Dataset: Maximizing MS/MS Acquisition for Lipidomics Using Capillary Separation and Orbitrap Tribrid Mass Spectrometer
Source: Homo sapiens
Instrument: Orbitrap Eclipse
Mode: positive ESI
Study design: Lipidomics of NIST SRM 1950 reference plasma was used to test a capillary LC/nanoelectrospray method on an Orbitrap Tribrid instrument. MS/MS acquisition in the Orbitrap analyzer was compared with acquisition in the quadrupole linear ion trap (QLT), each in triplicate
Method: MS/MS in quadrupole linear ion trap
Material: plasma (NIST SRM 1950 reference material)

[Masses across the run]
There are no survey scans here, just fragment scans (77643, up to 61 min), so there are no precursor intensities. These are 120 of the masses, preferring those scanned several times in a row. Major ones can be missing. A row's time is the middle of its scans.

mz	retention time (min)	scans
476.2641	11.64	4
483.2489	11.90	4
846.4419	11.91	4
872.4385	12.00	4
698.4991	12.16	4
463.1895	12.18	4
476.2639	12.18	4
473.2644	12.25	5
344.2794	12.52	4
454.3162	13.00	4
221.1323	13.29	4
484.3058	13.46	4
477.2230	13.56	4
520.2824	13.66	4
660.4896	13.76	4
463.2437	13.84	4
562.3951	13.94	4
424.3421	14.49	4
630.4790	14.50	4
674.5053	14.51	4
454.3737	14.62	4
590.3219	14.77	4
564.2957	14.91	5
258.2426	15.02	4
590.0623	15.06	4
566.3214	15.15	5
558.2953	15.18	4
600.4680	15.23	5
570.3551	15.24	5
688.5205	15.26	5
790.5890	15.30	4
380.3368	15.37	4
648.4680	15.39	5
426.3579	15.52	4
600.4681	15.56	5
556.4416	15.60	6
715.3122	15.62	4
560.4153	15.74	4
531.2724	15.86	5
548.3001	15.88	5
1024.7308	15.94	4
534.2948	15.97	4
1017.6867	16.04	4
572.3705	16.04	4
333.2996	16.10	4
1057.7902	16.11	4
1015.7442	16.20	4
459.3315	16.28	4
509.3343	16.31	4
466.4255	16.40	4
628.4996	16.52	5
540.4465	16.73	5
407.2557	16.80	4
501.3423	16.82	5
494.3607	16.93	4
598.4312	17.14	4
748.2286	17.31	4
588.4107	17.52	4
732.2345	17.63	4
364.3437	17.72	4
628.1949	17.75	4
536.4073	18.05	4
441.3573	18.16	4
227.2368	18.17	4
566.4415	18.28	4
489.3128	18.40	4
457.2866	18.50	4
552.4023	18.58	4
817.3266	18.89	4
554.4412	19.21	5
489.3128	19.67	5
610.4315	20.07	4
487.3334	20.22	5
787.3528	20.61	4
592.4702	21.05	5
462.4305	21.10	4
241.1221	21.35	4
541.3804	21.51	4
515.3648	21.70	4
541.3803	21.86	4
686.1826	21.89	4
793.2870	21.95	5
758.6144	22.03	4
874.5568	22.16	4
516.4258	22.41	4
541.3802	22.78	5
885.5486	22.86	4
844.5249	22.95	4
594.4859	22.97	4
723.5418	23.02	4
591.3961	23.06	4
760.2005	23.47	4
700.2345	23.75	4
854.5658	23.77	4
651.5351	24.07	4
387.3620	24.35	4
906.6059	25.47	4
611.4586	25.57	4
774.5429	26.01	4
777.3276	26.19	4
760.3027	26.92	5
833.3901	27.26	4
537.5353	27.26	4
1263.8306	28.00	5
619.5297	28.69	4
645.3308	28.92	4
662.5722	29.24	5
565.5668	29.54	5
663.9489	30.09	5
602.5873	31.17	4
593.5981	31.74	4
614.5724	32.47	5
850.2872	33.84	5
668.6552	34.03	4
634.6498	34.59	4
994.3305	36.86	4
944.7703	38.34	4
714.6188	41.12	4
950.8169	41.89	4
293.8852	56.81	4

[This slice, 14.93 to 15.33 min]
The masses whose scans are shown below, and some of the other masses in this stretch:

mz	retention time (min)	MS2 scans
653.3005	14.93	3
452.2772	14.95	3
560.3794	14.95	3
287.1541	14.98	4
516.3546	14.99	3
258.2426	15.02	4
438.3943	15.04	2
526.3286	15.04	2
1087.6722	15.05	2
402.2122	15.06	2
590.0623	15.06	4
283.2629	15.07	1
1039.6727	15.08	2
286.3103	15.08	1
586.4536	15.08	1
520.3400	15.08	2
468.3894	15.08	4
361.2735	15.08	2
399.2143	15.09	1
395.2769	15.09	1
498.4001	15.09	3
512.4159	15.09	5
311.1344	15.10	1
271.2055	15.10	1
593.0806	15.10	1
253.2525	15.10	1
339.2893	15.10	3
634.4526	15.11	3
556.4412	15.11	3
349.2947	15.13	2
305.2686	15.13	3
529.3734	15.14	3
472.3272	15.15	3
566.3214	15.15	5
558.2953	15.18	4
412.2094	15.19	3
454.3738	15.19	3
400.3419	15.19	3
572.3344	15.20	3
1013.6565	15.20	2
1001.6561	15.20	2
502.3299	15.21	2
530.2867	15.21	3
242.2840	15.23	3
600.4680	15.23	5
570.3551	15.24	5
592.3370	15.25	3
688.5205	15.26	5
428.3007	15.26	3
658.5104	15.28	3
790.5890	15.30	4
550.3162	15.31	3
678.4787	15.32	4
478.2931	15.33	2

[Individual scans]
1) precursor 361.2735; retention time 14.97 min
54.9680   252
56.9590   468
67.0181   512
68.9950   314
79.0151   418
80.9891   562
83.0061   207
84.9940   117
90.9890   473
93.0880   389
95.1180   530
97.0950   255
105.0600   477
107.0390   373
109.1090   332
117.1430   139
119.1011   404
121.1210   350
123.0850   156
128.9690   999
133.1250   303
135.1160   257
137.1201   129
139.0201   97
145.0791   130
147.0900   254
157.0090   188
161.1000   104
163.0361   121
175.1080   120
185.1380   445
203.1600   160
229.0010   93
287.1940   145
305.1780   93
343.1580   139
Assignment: Best ion formula, uncertain: C23H37O3+. Some main peaks are unassigned, so the spectrum may be mixed.

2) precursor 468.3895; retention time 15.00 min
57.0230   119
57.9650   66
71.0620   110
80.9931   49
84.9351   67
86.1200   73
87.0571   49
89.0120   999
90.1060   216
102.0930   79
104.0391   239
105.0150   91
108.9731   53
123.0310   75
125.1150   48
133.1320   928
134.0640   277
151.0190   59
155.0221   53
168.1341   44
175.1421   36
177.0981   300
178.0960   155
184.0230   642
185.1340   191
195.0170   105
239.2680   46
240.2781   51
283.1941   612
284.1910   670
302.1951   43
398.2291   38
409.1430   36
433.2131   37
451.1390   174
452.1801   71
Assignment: Best ion formula, uncertain: C24H54NO7+. A better scan would help confirm this. Some main peaks are unassigned, so the spectrum may be mixed.

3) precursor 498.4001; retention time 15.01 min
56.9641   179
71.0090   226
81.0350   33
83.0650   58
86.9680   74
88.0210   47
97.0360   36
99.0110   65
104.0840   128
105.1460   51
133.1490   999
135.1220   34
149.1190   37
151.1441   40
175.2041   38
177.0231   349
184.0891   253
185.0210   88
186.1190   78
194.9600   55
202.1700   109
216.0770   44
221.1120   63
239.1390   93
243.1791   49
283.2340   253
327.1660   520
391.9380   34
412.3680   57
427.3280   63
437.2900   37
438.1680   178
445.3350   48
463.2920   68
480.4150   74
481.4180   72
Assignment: Ion formula C25H56NO8+; adduct and structure open. A better scan would help confirm this. Some main peaks are unassigned, so the spectrum may be mixed.

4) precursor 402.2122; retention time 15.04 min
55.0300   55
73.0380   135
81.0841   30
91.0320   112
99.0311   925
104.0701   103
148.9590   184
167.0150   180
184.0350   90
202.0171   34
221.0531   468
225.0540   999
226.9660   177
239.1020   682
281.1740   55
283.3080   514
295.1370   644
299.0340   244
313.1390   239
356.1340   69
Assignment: Reads as siloxane background ion. A better scan would help confirm this. (p = 0.93)

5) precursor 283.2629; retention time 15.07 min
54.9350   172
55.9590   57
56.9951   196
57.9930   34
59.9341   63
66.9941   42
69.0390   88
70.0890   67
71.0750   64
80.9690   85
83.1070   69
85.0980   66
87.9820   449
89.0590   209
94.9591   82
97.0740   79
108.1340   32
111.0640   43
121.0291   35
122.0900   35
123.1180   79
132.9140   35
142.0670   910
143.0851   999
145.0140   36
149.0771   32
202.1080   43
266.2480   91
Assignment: Best ion formula, uncertain: C18H35O2+. Some main peaks are unassigned, so the spectrum may be mixed.

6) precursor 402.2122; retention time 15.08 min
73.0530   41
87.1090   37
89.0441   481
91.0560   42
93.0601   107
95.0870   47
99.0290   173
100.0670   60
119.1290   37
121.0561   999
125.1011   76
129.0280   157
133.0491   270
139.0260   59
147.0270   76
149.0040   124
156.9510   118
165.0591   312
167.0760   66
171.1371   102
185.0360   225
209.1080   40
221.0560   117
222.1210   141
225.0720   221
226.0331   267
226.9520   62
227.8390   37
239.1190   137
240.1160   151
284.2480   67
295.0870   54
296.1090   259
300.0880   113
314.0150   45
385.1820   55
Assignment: Reads as siloxane background ion. A better scan would help confirm this. (p = 0.93)

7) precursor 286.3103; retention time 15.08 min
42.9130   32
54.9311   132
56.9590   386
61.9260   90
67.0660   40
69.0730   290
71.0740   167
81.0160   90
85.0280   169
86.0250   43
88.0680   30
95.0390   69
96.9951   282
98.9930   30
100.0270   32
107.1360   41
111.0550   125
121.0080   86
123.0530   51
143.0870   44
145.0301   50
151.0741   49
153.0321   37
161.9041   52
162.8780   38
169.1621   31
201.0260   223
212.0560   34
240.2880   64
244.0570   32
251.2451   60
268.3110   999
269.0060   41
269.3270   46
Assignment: Best ion formula, uncertain: C18H40NO+. Some main peaks are unassigned, so the spectrum may be mixed.

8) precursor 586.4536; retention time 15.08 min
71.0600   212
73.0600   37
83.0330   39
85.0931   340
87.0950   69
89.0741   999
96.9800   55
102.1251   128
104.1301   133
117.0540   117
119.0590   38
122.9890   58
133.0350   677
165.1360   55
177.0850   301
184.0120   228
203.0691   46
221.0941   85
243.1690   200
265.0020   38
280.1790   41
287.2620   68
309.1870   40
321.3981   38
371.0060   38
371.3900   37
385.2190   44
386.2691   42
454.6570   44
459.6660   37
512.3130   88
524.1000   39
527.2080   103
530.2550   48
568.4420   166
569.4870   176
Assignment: Mass differences fit H2O to 568.4420.

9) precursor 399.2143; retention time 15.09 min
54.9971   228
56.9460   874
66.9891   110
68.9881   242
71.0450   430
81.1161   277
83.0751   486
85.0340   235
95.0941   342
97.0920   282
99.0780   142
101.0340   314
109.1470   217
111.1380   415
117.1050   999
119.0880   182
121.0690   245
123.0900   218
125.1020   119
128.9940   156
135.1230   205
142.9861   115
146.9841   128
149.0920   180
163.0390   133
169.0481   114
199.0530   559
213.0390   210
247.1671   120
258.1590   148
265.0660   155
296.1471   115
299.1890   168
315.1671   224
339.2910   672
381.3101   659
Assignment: Not annotated.

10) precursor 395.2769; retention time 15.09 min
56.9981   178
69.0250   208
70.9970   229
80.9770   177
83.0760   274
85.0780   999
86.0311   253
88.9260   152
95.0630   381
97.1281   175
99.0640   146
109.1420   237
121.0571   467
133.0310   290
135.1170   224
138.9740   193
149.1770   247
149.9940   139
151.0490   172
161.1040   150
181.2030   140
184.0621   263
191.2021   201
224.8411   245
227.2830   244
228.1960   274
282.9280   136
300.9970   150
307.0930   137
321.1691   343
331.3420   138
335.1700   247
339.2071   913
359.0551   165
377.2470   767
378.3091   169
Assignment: Unassigned.

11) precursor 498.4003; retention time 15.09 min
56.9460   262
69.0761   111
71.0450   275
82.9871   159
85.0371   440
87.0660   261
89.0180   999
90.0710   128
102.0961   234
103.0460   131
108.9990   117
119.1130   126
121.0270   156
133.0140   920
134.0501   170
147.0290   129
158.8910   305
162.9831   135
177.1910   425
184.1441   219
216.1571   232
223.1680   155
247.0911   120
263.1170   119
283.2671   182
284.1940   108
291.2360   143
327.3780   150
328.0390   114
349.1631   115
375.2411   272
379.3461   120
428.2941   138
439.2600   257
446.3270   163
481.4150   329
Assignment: Ion formula C25H56NO8+; adduct and structure open. A better scan would help confirm this. Some main peaks are unassigned, so the spectrum may be mixed.

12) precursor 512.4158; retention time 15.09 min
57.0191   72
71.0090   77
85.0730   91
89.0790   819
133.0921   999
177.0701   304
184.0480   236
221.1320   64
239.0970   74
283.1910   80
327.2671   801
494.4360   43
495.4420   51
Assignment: Ion formula C26H58NO8+; adduct and structure open. A better scan would help confirm this. Some main peaks are unassigned, so the spectrum may be mixed.

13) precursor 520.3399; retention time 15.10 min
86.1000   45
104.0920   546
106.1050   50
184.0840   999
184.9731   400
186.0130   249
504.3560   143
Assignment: Ion formula C26H51NO7P+; adduct and structure open. A better scan would help confirm this. Some main peaks are unassigned, so the spectrum may be mixed.

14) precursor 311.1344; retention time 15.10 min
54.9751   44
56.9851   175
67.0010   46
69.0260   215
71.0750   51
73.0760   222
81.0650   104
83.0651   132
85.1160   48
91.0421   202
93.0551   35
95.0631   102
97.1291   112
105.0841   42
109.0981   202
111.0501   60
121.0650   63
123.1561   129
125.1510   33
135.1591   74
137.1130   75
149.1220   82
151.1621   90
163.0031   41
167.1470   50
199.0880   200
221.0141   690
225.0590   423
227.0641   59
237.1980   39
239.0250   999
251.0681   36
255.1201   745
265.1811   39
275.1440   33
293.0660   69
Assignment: Reads as metal adduct ion. A better scan would help confirm this. (p = 0.85)

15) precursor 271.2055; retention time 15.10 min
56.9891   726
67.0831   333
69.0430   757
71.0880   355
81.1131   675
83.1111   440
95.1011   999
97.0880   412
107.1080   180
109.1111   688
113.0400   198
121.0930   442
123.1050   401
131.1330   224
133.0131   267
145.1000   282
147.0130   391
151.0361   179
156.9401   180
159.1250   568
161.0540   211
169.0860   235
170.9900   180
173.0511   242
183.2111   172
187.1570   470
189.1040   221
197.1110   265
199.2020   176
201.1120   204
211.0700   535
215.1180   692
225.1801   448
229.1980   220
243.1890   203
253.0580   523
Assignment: Unassigned.

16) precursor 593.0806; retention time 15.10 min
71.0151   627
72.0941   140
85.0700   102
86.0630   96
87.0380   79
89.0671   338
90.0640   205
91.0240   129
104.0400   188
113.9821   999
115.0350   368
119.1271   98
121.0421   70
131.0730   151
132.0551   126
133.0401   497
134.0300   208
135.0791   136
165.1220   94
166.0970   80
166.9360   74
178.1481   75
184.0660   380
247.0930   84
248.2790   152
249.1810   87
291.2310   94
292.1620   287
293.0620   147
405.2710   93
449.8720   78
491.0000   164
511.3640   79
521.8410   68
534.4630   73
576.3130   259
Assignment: Unassigned.

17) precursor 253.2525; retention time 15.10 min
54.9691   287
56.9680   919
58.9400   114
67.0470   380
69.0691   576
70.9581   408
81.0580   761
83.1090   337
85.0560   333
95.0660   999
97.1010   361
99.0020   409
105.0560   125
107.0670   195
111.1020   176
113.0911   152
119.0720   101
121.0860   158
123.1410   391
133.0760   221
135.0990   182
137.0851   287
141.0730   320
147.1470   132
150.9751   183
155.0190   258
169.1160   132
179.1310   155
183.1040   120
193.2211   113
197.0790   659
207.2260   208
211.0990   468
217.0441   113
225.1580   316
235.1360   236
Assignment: No confident match or formula.

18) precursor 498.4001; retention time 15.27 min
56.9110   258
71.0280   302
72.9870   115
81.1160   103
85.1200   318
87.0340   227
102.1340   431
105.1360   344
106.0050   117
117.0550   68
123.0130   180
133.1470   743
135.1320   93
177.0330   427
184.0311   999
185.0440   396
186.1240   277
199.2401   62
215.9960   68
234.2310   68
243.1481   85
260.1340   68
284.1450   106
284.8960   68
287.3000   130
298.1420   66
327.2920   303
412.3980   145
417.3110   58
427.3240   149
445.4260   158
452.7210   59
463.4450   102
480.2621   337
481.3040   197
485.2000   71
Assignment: Mass differences fit C3H2O3 to 412.3980.

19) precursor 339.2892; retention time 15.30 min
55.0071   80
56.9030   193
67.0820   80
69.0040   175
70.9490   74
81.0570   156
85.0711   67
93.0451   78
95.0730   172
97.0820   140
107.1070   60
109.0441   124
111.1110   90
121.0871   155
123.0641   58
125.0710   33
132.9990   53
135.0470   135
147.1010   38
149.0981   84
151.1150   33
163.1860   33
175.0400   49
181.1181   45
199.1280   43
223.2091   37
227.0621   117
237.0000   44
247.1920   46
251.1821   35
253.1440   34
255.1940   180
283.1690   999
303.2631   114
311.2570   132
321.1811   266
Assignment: Mass differences fit C2H4 to 311.2570.

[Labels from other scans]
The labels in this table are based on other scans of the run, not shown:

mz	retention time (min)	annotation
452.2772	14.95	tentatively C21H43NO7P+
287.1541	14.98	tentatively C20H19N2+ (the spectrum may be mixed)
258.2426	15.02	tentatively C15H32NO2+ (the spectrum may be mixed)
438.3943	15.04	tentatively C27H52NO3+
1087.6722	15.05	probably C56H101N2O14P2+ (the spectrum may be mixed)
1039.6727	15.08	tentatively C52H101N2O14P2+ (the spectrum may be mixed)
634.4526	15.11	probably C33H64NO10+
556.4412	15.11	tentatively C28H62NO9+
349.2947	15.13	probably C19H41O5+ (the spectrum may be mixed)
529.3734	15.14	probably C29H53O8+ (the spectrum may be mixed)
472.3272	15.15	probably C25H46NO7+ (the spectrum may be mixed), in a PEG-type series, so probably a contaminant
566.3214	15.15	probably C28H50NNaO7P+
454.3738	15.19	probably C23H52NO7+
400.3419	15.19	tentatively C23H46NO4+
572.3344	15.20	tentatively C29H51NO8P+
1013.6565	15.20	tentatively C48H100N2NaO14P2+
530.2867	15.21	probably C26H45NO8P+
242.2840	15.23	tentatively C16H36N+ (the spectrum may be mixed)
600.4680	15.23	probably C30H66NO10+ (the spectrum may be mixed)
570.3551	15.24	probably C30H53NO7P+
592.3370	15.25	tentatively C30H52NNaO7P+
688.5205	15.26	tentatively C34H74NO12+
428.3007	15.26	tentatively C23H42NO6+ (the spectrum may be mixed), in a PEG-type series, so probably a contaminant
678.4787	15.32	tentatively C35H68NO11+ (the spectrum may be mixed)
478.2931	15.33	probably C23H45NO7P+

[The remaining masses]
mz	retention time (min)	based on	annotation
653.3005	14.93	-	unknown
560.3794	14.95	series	likely an ethoxylated polymer, in a series with steps of C2H4O
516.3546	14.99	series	likely an ethoxylated polymer, in a series with steps of C2H4O
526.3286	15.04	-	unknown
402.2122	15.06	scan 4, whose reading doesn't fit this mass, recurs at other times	unknown (perhaps background, or a peak's tail)
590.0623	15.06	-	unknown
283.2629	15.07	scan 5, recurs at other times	tentatively C18H35O2+ (the spectrum may be mixed) (perhaps background, or a peak's tail)
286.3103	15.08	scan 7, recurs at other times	tentatively C18H40NO+ (the spectrum may be mixed) (perhaps background, or a peak's tail)
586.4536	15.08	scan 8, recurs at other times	unknown (perhaps background, or a peak's tail)
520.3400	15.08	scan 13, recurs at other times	probably C26H51NO7P+ (the spectrum may be mixed) (perhaps background, or a peak's tail)
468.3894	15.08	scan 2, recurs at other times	tentatively C24H54NO7+ (the spectrum may be mixed) (perhaps background, or a peak's tail)
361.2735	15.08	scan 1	tentatively C23H37O3+ (the spectrum may be mixed)
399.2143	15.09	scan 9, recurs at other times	unknown (perhaps background, or a peak's tail)
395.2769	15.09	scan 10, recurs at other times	unknown (perhaps background, or a peak's tail)
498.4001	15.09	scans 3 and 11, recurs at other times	probably C25H56NO8+ (the spectrum may be mixed) (perhaps background, or a peak's tail)
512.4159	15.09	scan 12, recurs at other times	probably C26H58NO8+ (the spectrum may be mixed) (perhaps background, or a peak's tail)
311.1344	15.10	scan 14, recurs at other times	probably a metal adduct ion (perhaps background, or a peak's tail)
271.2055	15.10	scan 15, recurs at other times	unknown (perhaps background, or a peak's tail)
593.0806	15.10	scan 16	unknown
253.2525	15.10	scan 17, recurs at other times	unknown (perhaps background, or a peak's tail)
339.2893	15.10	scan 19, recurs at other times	unknown (perhaps background, or a peak's tail)
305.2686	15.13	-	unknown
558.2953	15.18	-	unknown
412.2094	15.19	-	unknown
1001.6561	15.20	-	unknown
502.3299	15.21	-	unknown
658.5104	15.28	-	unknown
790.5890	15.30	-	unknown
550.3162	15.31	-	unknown